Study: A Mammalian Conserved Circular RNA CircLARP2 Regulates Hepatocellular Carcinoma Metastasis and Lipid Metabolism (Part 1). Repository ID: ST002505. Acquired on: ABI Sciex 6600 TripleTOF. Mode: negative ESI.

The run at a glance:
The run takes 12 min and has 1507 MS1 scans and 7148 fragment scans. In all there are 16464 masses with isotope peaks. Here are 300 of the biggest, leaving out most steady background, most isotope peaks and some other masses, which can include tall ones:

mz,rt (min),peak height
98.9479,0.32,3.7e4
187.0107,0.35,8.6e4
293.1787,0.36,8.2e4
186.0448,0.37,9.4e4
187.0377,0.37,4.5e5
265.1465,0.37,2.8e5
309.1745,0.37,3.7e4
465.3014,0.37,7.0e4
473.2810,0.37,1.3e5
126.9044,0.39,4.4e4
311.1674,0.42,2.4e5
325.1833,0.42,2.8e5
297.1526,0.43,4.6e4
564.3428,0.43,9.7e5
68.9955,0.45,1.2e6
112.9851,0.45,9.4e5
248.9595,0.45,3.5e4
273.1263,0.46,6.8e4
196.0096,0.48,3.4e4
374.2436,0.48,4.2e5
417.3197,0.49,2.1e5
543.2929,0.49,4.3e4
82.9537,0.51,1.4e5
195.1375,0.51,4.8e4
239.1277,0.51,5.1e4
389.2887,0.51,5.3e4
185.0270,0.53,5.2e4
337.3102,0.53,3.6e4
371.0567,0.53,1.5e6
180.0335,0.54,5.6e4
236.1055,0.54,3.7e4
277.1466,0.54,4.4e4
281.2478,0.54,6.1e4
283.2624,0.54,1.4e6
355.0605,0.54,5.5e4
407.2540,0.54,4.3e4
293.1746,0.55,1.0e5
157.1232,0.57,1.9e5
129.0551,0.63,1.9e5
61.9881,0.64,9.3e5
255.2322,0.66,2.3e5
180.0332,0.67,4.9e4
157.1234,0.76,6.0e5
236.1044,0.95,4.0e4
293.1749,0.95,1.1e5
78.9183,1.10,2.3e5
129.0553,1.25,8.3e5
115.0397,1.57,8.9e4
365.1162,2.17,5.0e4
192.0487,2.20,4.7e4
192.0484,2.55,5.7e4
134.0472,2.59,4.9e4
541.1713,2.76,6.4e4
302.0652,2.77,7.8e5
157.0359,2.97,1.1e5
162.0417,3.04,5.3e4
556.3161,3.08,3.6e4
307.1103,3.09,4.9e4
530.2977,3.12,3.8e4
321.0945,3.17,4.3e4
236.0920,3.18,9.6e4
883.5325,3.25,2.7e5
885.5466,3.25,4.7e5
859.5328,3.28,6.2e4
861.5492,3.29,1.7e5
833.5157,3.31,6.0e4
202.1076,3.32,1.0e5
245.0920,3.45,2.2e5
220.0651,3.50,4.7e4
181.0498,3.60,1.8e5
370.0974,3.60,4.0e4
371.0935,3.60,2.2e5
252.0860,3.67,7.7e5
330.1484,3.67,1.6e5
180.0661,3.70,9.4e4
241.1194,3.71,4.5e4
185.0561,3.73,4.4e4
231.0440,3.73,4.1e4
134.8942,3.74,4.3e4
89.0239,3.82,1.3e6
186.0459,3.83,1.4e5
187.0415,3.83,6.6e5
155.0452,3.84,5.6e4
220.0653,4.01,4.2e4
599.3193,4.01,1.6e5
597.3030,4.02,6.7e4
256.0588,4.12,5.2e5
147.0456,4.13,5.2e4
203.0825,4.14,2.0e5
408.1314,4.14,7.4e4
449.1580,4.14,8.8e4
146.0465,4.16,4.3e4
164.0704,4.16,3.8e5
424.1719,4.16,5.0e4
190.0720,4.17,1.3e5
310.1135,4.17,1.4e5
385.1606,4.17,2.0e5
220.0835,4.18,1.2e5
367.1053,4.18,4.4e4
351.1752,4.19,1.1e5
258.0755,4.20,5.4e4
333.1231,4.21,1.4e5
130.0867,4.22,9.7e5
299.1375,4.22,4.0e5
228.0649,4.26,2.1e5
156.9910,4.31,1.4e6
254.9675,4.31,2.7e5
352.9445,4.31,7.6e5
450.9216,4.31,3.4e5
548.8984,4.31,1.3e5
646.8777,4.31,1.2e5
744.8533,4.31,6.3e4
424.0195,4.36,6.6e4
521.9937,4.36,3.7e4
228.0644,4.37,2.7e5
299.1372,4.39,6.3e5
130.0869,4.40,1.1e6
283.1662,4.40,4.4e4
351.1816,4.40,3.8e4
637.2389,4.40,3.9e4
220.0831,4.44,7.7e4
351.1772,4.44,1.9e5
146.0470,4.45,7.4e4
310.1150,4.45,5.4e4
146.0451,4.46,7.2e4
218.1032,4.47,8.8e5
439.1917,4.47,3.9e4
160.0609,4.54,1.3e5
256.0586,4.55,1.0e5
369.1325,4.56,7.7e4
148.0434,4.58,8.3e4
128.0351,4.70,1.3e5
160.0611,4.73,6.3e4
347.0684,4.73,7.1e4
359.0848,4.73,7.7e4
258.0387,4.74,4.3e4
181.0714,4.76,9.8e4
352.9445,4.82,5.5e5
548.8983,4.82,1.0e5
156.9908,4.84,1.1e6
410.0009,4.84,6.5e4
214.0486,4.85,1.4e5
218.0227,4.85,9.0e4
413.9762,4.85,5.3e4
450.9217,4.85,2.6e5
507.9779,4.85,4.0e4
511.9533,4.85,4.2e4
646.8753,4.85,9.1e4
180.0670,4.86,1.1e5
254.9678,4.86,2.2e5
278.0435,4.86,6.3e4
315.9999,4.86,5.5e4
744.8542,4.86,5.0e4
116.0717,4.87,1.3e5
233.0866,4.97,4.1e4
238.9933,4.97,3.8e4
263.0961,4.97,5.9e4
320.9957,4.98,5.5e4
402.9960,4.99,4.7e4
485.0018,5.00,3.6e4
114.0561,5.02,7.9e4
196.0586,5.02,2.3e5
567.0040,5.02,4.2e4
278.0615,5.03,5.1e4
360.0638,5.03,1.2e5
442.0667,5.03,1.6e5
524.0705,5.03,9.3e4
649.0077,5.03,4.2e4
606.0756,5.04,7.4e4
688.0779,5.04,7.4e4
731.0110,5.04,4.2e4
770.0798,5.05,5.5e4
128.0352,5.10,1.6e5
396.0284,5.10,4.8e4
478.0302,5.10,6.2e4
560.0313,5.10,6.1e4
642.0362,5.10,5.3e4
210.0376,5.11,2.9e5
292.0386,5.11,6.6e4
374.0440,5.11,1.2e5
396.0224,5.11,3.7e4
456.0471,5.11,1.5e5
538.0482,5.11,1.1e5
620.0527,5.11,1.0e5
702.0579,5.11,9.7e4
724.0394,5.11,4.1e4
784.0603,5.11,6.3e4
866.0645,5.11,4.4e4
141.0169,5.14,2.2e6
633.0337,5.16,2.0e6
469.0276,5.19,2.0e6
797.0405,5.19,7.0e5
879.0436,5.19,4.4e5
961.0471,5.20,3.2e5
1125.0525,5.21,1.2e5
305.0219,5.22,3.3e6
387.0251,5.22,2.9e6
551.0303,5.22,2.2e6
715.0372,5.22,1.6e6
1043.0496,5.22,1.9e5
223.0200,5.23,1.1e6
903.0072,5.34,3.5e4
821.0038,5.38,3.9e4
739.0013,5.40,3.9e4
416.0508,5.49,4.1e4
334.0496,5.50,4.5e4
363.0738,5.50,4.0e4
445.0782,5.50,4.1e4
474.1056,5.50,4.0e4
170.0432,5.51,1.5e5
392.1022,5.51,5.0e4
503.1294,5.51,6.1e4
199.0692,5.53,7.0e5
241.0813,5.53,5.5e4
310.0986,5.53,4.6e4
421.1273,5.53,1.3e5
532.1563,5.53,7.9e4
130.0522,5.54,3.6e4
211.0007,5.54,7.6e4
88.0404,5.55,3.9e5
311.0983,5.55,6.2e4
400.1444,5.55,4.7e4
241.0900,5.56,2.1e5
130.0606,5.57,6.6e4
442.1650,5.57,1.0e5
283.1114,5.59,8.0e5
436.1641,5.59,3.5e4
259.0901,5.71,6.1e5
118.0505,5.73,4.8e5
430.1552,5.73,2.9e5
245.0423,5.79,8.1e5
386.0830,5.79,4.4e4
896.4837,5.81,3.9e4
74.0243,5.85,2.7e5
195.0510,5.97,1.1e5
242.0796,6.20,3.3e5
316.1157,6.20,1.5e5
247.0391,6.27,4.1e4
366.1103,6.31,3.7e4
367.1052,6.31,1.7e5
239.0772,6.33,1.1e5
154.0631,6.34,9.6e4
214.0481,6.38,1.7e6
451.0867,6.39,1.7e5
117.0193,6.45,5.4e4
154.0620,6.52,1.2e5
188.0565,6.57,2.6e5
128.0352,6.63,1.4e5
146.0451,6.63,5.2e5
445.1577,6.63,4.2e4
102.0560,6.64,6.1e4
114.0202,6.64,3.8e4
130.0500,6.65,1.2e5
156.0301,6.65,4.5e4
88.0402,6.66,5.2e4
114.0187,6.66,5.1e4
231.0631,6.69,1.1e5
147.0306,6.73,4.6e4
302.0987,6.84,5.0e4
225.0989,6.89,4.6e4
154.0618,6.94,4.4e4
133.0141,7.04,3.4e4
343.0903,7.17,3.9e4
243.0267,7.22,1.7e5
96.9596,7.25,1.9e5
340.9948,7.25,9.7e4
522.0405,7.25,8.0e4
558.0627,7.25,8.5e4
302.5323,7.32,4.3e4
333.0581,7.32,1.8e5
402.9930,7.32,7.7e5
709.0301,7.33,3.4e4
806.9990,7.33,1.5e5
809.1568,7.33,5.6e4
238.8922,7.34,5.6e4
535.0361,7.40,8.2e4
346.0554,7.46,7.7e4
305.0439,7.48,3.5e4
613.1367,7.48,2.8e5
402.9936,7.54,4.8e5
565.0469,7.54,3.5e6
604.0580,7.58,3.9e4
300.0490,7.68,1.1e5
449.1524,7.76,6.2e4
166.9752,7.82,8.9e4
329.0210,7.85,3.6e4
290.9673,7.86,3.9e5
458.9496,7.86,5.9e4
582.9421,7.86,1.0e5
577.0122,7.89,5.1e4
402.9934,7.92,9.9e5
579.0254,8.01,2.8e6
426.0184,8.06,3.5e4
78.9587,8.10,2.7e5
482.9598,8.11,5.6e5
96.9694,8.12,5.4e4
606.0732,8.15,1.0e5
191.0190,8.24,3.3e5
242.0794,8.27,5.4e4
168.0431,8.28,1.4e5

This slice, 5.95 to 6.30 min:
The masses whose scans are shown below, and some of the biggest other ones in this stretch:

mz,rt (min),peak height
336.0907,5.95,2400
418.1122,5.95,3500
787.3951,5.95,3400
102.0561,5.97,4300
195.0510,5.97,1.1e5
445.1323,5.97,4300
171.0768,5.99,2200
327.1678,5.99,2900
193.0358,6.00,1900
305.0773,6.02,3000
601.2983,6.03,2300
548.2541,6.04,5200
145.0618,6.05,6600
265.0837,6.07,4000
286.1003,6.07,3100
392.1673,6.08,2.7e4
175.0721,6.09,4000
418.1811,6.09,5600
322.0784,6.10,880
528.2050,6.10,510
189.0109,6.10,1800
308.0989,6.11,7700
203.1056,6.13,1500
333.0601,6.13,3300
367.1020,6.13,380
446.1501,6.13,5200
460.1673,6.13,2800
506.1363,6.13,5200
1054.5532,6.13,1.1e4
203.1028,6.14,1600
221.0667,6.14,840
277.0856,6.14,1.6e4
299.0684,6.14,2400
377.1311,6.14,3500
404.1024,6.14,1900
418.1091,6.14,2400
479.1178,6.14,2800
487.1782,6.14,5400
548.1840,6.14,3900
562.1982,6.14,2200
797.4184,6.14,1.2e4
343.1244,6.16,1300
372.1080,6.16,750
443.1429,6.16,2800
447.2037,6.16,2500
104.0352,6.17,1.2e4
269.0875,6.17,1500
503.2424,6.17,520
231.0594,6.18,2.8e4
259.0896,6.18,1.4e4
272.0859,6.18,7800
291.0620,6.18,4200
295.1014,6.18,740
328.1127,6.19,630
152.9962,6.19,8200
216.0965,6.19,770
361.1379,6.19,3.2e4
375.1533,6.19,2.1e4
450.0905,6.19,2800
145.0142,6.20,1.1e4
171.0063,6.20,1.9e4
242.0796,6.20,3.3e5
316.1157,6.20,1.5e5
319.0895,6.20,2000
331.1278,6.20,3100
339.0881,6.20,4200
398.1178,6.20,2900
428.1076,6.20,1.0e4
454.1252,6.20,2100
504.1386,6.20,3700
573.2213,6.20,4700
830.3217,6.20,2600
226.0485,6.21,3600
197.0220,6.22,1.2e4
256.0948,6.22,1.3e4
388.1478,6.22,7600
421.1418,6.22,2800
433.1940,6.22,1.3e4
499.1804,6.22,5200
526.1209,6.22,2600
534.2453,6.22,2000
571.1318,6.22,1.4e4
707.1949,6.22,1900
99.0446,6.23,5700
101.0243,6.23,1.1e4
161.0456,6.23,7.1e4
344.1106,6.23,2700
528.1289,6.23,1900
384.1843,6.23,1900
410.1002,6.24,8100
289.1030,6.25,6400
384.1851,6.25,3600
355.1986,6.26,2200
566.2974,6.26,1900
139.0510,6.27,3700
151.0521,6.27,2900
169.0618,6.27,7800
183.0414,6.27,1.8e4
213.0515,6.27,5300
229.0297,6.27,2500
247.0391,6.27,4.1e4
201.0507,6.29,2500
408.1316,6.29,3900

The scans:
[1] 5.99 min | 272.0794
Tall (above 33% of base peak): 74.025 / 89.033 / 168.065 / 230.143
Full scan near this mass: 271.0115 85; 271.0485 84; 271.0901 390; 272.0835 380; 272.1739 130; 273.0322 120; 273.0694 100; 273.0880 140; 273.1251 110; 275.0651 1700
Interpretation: Best ion formula, uncertain: C11H14NO7-. Another ion of the same compound would help confirm this.
Peaks:
  168.065: C8H10NO3-
  74.025: C2H4NO2-

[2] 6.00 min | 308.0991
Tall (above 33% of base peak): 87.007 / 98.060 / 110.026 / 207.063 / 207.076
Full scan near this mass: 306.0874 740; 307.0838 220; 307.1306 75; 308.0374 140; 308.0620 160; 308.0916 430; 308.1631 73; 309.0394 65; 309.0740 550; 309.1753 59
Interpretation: Tentatively N-acetylneuraminate, CC(=O)NC1C(O)CC(O)(C(=O)O)OC1C(O)C(O)CO or a related isomer (C11H19NO9, [M-H]-).
Peaks:
  110.026: C5H4NO2-
  98.060: C5H8NO-
  87.007: C3H3O3-
Possible structures for C11H19NO9 [M-H]- (probability):
  0.48 N-acetylneuraminate, CC(=O)NC1C(O)CC(O)(C(=O)O)OC1C(O)C(O)CO
  0.52 something else

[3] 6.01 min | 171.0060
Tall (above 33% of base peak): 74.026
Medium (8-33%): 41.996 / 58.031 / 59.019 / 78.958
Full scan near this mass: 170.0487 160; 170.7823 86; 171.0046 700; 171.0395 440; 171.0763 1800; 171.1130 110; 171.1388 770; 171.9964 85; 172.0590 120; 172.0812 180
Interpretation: Best ion formula, uncertain: C3H8O6P-. Some main peaks are unassigned, so the spectrum may be mixed. The spectrum may be mixed.

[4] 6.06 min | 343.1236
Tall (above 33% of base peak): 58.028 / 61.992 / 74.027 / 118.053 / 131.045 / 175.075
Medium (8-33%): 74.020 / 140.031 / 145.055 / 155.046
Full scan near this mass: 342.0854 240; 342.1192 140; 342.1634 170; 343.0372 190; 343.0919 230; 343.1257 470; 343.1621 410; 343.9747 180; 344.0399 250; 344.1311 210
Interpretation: Small ions: 58.028 C2H4NO-. Candidate ion formulas, none certain: C15H24N2O3PS-, score 0.10. The spectrum may be mixed.

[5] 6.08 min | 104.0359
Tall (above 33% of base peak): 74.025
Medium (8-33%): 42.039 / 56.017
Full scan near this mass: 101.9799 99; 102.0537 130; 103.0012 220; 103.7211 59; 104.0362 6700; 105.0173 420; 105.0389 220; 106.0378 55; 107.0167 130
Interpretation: Ion C3H6NO3-, likely [M-H]- of C3H7NO3; structure open.
Peaks:
  74.025: C2H4NO2- (CH2O lost)
Possible structures for C3H7NO3 [M-H]- (probability):
  0.16 SERINE, NC(CO)C(=O)O
  0.84 something else

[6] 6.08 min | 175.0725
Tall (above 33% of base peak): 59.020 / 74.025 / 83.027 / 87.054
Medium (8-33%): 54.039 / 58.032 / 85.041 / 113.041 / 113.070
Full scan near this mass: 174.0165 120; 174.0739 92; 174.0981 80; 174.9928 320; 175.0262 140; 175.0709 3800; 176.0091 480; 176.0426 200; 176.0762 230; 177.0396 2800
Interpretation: The ion is C6H11N2O4-. A better scan would help confirm this.

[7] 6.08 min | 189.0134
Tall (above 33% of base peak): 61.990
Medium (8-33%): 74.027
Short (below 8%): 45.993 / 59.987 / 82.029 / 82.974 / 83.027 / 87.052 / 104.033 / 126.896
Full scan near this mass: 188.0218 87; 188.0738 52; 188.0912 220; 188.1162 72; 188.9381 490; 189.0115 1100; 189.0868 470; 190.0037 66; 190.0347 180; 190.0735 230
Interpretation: Candidate ion formulas, none certain: C5H5N2O6-, score 0.18. The spectrum may be mixed.

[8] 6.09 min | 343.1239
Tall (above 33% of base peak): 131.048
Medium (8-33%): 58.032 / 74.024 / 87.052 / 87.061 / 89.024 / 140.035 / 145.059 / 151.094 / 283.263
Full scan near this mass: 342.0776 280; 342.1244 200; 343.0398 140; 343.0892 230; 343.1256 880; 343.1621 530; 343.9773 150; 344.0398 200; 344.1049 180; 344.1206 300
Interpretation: Small ions: 89.024 C3H5O3-, 74.024 C2H4NO2-. The spectrum may be mixed.

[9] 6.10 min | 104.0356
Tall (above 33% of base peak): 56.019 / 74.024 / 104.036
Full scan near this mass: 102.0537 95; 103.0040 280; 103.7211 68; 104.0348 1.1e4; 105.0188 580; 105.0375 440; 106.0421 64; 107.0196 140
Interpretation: Ion C3H6NO3-, likely [M-H]- of C3H7NO3; structure open.
Peaks:
  104.036: C3H6NO3- precursor
  74.024: C2H4NO2- (CH2O lost)
Possible structures for C3H7NO3 [M-H]- (probability):
  0.16 SERINE, NC(CO)C(=O)O
  0.84 something else

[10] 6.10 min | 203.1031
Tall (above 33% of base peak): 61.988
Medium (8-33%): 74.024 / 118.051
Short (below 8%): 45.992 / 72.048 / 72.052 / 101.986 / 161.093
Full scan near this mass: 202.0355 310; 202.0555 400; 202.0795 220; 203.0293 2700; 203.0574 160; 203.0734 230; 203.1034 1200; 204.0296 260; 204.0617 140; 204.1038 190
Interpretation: The ion is C8H15N2O4-. Likely class: Carboxylic acids and derivatives.
Peaks:
  118.051: C4H8NO3- (C4H7NO lost)
  74.024: C2H4NO2-

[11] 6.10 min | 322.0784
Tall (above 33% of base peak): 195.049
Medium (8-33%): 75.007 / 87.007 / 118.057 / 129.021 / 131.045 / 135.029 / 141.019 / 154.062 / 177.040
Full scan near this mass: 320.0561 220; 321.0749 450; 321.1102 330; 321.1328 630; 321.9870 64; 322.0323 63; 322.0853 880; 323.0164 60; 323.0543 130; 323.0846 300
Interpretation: Small ions: 87.007 C3H3O3-, 75.007 C2H3O3-.

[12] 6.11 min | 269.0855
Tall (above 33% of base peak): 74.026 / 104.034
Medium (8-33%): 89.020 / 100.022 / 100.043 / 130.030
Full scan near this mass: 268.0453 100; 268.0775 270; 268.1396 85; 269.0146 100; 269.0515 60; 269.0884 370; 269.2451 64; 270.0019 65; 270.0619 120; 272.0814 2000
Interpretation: The ion is C9H17O9-. A better scan would help confirm this. Some main peaks are unassigned, so the spectrum may be mixed. The spectrum may be mixed.

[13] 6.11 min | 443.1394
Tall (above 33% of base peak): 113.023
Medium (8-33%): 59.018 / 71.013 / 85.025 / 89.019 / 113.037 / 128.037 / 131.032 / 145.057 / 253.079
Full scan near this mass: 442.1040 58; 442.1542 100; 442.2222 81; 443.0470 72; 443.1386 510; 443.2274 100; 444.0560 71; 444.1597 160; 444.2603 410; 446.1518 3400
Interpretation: The ion is C16H27O14-. A better scan would help confirm this. Some main peaks are unassigned, so the spectrum may be mixed.

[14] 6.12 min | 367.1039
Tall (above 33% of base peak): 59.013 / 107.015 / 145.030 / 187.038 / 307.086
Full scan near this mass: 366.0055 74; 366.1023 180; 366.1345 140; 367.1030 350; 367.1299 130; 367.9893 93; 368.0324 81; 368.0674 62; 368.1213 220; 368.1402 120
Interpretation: The ion is C17H19O9-.
Peaks:
  187.038: C11H7O3-
  145.030: C9H5O2-
  59.013: C2H3O2-

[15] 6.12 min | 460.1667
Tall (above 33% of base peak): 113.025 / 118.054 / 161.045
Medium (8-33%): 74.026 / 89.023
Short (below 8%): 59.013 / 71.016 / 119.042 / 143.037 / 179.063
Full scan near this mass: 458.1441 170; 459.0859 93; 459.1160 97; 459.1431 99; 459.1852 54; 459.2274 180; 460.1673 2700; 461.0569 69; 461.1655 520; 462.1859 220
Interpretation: Small ions: 113.025 C5H5O3-, 89.023 C3H5O3-, 74.026 C2H4NO2-. Commonly read as 113.025 (hexuronic acid or hexose fragment), though other structures fit.

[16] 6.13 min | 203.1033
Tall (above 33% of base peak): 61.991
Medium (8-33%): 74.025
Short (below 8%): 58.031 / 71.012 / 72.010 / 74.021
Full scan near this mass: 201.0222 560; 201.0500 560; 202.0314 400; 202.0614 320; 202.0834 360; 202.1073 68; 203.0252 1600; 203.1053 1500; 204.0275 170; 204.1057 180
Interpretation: The ion is C8H15N2O4-. Some main peaks are unassigned, so the spectrum may be mixed. The spectrum may be mixed.

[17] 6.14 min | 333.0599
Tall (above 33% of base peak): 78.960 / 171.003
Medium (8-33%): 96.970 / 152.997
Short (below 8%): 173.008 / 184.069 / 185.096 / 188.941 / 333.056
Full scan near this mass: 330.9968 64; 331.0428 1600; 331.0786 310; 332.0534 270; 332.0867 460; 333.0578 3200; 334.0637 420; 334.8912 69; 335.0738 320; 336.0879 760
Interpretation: Ion C9H18O11P-, likely [M-H]- of C9H19O11P; structure open.
Peaks:
  333.056: C9H18O11P- precursor
  152.997: C3H6O5P-
  96.970: H2O4P-
  78.960: O3P-
Possible structures for C9H19O11P [M-H]- (probability):
  0.10 Glycerylphosphoinositol, O=P(O)(OCC(O)CO)OC1C(O)C(O)C(O)C(O)C1O
  0.03 O=P(O)(OCC(O)CO)OC1OC(CO)C(O)C(O)C1O
  0.87 something else

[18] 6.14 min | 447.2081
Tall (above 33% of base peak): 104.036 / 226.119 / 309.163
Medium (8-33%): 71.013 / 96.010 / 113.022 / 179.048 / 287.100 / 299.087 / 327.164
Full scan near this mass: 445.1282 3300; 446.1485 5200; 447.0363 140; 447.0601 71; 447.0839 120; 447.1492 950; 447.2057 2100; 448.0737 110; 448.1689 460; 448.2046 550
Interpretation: Small ions: 96.010 C4H2NO2-, 71.013 C3H3O2-.

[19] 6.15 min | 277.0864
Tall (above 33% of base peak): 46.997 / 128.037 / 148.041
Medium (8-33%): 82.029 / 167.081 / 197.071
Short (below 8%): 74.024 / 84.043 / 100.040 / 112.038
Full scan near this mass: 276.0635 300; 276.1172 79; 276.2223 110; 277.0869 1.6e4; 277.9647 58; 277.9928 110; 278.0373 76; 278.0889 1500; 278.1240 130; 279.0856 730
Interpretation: The ion is C10H17N2O5S-. Likely class: Carboxylic acids and derivatives.
Peaks:
  167.081: C8H11N2O2-
  148.041: C8H6NO2-
  128.037: C5H6NO3-
  100.040: C4H6NO2-
  82.029: C4H4NO-
  74.024: C2H4NO2-
  46.997: CH3S-

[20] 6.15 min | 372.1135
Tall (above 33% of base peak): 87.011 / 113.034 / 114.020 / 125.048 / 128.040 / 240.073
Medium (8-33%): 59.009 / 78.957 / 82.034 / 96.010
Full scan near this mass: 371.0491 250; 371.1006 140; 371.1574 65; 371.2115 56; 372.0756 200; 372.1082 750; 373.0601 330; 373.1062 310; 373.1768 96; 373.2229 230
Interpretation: Losses from the precursor: C5H8O4 to 240.073. Small ions: 114.020 C4H4NO3-, 96.010 C4H2NO2-.

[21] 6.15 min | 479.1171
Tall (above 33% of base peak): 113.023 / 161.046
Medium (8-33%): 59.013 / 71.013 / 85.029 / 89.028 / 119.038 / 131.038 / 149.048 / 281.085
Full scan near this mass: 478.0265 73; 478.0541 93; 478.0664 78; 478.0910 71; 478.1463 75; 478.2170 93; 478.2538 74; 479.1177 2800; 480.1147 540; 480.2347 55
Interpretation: Best ion formula, uncertain: C16H28ClO14-. Another ion of the same compound would help confirm this.
Peaks:
  281.085: C10H17O9-
  161.046: C6H9O5-
  113.023: C5H5O3-
  85.029: C4H5O2-
  71.013: C3H3O2-
  59.013: C2H3O2-

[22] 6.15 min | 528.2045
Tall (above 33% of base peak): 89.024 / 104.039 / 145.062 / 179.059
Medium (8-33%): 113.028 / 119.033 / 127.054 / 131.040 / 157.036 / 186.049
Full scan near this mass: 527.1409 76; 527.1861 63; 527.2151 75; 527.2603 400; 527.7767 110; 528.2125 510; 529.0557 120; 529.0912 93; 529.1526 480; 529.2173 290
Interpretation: Small ions: 89.024 C3H5O3-. Commonly read as 89.024 (lactate), though other structures fit. Candidate ion formulas, none certain: C19H34N3O14-, score 0.10.

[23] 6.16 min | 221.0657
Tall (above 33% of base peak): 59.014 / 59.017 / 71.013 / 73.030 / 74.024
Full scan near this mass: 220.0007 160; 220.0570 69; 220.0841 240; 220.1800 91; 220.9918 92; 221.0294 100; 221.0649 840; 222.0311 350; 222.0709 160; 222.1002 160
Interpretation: Best ion formula, uncertain: C8H13O7-.
Peaks:
  73.030: C3H5O2-
  71.013: C3H3O2-
  59.014: C2H3O2-
Possible structures for C8H14O7 [M-H]- (probability):
  0.19 CC(=O)OCC1OC(O)C(O)C(O)C1O
  0.05 6-O-Acetylglucose, CC(=O)OCC(O)C(O)C(O)C(O)C=O
  0.76 something else

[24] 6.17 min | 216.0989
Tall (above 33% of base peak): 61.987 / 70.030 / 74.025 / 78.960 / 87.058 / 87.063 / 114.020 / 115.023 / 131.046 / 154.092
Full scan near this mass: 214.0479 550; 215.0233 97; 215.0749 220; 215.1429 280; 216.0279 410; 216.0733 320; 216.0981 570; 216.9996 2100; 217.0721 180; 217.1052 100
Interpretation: The ion is C8H14N3O4-. Likely class: Carboxylic acids and derivatives. A better scan would help confirm this. The spectrum may be mixed.
Peaks:
  131.046: C4H7N2O3- (C4H7NO lost)
  114.020: C4H4NO3-
  74.025: C2H4NO2-
  70.030: C3H4NO-

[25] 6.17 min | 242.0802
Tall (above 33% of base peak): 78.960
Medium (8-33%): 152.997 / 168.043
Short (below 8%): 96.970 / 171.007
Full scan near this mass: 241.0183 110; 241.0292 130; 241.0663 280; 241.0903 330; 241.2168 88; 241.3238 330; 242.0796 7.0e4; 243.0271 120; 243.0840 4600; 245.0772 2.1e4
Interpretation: The ion is C7H17NO6P-.
Peaks:
  168.043: C4H11NO4P- (C3H6O2 lost)
  152.997: C3H6O5P- (C4H11NO lost)
  78.960: O3P-

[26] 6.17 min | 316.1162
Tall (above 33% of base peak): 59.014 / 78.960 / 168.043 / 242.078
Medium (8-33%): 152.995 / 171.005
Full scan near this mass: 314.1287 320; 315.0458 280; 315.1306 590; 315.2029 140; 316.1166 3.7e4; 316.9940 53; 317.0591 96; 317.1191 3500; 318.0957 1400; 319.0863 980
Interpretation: Glycero-3-phosphocholine, C[N+](C)(C)CCOP(=O)([O-])OCC(O)CO; C8H20NO6P, [M+CH3COO]-. No standard was run.
Peaks:
  242.078: C7H17NO6P- (C3H6O2 lost)
  171.005: C3H8O6P-
  168.043: C4H11NO4P-
  152.995: C3H6O5P- glycerophosphate minus water
  78.960: O3P- metaphosphate
  59.014: C2H3O2-
Possible structures for C8H20NO6P [M+CH3COO]- (probability):
  0.99 Glycero-3-phosphocholine, C[N+](C)(C)CCOP(=O)([O-])OCC(O)CO
  0.01 something else

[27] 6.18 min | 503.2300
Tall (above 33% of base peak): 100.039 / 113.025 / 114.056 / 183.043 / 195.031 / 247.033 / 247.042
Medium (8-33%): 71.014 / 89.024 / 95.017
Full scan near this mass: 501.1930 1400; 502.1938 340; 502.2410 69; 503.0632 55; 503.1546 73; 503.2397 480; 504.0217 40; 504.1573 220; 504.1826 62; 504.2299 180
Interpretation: Small ions: 114.056 C5H8NO2-, 113.025 C5H5O3-, 89.024 C3H5O3-, 71.014 C3H3O2-. Commonly read as 113.025 (hexuronic acid or hexose fragment), 89.024 (lactate), though other structures fit.

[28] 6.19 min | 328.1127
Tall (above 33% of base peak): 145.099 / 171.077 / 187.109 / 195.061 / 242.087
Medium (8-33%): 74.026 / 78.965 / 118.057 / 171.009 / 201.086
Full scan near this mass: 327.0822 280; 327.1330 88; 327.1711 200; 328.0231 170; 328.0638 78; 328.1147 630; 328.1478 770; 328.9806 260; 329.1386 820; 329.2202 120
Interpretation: Small ions: 74.026 C2H4NO2-. Commonly read as 74.026 (glycinate), though other structures fit. The spectrum may be mixed.

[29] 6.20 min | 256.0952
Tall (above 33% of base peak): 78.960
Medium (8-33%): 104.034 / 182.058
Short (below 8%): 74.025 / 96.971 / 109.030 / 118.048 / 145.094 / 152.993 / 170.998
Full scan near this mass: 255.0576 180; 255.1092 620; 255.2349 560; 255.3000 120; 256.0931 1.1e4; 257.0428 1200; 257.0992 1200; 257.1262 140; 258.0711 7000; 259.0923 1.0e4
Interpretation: Comes out with scan 26, and together they fit one molecule, C8H20NO6P, as [M+CH3COO]- there and [M-H]- here. So this ion is probably C8H19NO6P-.
Peaks:
  182.058: C5H13NO4P- (C3H6O2 lost)
  104.034: C3H6NO3-
  96.971: H2O4P-
  78.960: O3P-
  74.025: C2H4NO2-

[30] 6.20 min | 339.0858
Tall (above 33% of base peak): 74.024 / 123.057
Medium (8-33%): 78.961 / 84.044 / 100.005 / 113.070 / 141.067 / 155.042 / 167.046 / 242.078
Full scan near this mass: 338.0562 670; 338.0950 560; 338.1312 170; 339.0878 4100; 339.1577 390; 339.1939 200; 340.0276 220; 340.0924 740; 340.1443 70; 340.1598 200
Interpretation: Small ions: 100.005 C3H2NO3-, 74.024 C2H4NO2-. Commonly read as 74.024 (glycinate), though other structures fit.

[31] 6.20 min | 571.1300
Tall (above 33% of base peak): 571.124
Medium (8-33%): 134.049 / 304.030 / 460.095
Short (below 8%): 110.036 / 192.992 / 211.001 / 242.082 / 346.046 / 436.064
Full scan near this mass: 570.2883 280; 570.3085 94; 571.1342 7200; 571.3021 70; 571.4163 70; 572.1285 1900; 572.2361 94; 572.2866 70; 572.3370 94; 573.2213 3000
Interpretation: Ion C19H24N8O11P-, likely [M-H]- of C19H25N8O11P; structure open.
Peaks:
  571.124: C19H24N8O11P- precursor
  460.095: C14H19N7O9P-
Possible structures for C19H25N8O11P [M-H]- (probability):
  0.07 CpA, Nc1ccn(C2OC(CO)C(OP(=O)(O)OCC3OC(n4cnc5c(N)ncnc54)C(O)C3O)C2O)c(=O)n1
  0.05 Nc1ccn(C2OC(COP(=O)(O)OC3C(CO)OC(n4cnc5c(N)ncnc54)C3O)C(O)C2O)c(=O)n1
  0.03 Nc1ccn(C2OC(CO)C(O)C2OP(=O)(O)OCC2OC(n3cnc4c(N)ncnc43)C(O)C2O)c(=O)n1
  0.85 something else

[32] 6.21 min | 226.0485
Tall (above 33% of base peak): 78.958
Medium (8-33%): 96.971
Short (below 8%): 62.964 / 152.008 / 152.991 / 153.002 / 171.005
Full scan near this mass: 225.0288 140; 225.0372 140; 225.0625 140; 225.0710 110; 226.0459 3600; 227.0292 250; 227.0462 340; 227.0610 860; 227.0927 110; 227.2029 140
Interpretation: Ion C6H13NO6P-, likely [M-H]- of C6H14NO6P; structure open. Likely class: Glycerophospholipids.
Peaks:
  171.005: C3H8O6P- (C3H5N lost)
  96.971: H2O4P-
  78.958: O3P-

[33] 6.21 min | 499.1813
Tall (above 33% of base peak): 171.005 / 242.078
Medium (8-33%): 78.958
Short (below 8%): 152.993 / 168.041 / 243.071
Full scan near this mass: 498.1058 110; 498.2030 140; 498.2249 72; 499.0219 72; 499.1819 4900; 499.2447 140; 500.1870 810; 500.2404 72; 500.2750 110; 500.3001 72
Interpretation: Candidate ion formulas, none certain: C17H32N4O11P-, score 0.09.

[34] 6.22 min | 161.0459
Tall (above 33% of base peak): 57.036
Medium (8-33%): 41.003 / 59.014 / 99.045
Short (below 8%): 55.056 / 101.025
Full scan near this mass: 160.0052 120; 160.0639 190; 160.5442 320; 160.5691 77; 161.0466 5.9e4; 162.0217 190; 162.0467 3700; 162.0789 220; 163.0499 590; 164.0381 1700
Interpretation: The ion is C6H9O5-.
Peaks:
  99.045: C5H7O2- (CH2O3 lost)
  59.014: C2H3O2-
  57.036: C3H5O-
  41.003: C2HO-

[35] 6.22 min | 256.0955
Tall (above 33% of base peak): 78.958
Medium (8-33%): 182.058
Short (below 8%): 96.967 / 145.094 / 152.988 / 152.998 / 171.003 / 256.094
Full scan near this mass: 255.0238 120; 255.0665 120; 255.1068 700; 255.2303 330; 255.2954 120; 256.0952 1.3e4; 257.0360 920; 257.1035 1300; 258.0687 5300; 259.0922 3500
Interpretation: Appears at about the same time as scan 26, and the two masses fit one molecule, C8H20NO6P, as [M+CH3COO]- there and [M-H]- here. The ion is then C8H19NO6P-.
Peaks:
  256.094: C8H19NO6P- precursor
  182.058: C5H13NO4P- (C3H6O2 lost)
  78.958: O3P-

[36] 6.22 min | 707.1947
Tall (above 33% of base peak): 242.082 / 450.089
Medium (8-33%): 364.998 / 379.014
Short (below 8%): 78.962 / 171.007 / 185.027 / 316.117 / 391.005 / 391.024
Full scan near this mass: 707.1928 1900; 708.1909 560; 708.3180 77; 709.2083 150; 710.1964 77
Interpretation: No confident match or formula.

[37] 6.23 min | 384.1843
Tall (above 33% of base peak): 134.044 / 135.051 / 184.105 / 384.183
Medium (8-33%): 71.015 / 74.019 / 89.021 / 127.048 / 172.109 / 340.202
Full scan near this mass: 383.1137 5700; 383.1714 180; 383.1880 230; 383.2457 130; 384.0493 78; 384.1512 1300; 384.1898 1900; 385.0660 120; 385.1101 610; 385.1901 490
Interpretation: Small ions: 71.015 C3H3O2-.

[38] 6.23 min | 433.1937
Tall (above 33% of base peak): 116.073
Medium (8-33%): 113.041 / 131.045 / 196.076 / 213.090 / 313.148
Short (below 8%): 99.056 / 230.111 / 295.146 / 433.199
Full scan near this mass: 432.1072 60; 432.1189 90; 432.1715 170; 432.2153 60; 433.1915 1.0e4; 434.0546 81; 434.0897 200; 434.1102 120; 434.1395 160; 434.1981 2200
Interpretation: Ion C17H29N4O9-, likely [M-H]- of C17H30N4O9; structure open.
Peaks:
  196.076: C13H10NO-
  131.045: C4H7N2O3-
  116.073: C5H10NO2-
  113.041: C9H5-
  99.056: C4H7N2O-

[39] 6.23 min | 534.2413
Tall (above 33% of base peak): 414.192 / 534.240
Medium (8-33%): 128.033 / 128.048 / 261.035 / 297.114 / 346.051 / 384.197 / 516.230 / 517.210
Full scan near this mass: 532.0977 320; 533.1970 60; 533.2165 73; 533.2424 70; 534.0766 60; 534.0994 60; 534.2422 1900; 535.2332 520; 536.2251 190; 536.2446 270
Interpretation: Losses from the precursor: NH3 to 517.210, H2O to 516.230.

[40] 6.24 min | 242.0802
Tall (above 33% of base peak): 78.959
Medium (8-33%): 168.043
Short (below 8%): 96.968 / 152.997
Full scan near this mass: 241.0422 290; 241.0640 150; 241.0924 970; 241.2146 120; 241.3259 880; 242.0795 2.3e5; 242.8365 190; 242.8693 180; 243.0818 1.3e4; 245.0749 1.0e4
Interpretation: The ion is C7H17NO6P-. Likely class: Organic phosphoric acids and derivatives.
Peaks:
  168.043: C4H11NO4P- (C3H6O2 lost)
  152.997: C3H6O5P- (C4H11NO lost)
  78.959: O3P-

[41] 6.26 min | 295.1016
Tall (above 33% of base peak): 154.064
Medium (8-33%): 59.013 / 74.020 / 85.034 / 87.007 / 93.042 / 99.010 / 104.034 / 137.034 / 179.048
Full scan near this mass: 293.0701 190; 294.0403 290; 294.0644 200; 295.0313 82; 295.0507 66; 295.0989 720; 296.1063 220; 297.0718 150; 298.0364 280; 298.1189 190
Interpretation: Small ions: 104.034 C3H6NO3-, 99.010 C4H3O3-, 87.007 C3H3O3-, 59.013 C2H3O2-.

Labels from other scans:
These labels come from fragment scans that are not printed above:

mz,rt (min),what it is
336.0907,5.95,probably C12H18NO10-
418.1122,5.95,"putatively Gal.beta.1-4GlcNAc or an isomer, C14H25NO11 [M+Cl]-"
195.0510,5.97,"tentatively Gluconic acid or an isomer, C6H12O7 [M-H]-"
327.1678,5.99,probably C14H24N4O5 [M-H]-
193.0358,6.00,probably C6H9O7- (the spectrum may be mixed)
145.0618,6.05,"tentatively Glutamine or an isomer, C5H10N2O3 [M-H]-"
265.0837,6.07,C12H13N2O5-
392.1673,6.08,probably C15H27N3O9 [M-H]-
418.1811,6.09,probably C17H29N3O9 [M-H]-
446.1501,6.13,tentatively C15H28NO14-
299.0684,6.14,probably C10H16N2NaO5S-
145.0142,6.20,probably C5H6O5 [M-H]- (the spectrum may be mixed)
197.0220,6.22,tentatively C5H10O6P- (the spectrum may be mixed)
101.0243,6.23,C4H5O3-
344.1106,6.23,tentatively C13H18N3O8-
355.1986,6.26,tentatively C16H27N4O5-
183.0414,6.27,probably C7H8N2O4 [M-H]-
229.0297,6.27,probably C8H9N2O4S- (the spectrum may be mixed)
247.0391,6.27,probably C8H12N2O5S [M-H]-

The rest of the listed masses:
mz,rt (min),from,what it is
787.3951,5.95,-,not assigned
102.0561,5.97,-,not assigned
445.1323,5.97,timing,probably [M+NO3]- of the molecule that gives 418.1122 (putatively Gal.beta.1-4GlcNAc or an isomer)
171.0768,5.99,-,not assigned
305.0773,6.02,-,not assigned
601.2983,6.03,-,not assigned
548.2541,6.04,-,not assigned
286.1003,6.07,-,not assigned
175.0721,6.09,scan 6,probably C6H11N2O4-
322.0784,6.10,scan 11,not assigned
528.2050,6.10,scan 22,not assigned
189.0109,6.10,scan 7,not assigned
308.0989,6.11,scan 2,"tentatively N-acetylneuraminate or an isomer, C11H19NO9 [M-H]-"
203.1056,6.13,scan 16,probably C8H15N2O4- (the spectrum may be mixed)
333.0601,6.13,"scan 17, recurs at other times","probably C9H19O11P [M-H]- (perhaps background, or a peak's tail)"
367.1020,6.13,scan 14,C17H19O9-
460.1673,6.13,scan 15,not assigned
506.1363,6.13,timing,probably [M+NO3]- of the molecule that gives 479.1178 (tentatively C16H28O14)
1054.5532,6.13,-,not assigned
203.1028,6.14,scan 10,C8H15N2O4-
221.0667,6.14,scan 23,tentatively C8H13O7-
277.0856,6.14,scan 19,C10H17N2O5S-
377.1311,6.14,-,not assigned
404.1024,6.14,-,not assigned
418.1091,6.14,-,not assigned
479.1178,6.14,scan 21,"tentatively C16H28ClO14-, which with 443.1429 and 506.1363 fits [M+Cl]- of C16H28O14"
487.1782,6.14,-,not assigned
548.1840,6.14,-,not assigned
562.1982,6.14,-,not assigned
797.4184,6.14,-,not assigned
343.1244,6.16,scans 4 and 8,not assigned
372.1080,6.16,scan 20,not assigned
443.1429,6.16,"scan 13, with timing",probably [M-H]- of the molecule that gives 479.1178 (tentatively C16H28O14)
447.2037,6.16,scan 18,not assigned
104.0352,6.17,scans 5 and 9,probably C3H7NO3 [M-H]-
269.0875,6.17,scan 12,probably C9H17O9- (the spectrum may be mixed)
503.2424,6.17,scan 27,not assigned
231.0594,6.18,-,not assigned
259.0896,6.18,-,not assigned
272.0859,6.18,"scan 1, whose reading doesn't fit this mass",not assigned
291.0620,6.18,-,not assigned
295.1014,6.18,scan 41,not assigned
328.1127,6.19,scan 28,not assigned
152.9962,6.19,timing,probably an in-source fragment of the molecule that gives 316.1157 (Glycero-3-phosphocholine)
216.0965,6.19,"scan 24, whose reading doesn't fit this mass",not assigned
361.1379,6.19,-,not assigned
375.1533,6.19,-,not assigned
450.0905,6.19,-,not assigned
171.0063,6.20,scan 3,tentatively C3H8O6P- (the spectrum may be mixed)
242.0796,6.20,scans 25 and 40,C7H17NO6P-
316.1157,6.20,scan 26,"Glycero-3-phosphocholine, C8H20NO6P [M+CH3COO]-"
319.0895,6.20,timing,probably [M+NO3]- of the molecule that gives 316.1157 (Glycero-3-phosphocholine)
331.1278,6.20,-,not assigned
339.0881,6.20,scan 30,not assigned
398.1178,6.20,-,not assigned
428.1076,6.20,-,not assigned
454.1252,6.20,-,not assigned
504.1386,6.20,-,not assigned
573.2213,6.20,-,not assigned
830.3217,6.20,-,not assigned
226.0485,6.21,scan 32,probably C6H14NO6P [M-H]-
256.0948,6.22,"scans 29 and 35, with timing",probably [M-H]- of the molecule that gives 316.1157 (Glycero-3-phosphocholine)
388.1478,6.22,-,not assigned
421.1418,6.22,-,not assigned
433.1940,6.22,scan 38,probably C17H30N4O9 [M-H]-
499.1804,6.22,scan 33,not assigned
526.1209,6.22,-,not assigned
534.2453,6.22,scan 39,not assigned
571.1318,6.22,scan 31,probably C19H25N8O11P [M-H]-
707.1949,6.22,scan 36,not assigned
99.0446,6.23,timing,probably an in-source fragment of the molecule that gives 161.0456 (C6H9O5-)
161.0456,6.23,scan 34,C6H9O5-
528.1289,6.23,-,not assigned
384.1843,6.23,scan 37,not assigned
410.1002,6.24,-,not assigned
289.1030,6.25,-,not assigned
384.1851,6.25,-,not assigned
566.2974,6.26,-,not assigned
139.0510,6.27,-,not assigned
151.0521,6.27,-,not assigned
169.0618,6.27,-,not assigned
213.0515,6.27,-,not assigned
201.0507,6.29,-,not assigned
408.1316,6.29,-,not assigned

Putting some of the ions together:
- At 5.95 min, 2 masses probably come from one molecule, putatively Gal.beta.1-4GlcNAc or an isomer (C14H25NO11): 418.1122 [M+Cl]- and 445.1323 [M+NO3]-.
- At 6.14 min, 3 masses probably come from one molecule, C16H28O14: 479.1178 [M+Cl]-, 443.1429 [M-H]- and 506.1363 [M+NO3]-.
- At 6.20 min, 4 masses probably come from one molecule, Glycero-3-phosphocholine (C8H20NO6P): 316.1157 [M+CH3COO]-, 256.0948 [M-H]-, 319.0895 [M+NO3]- and 152.9962 fragment.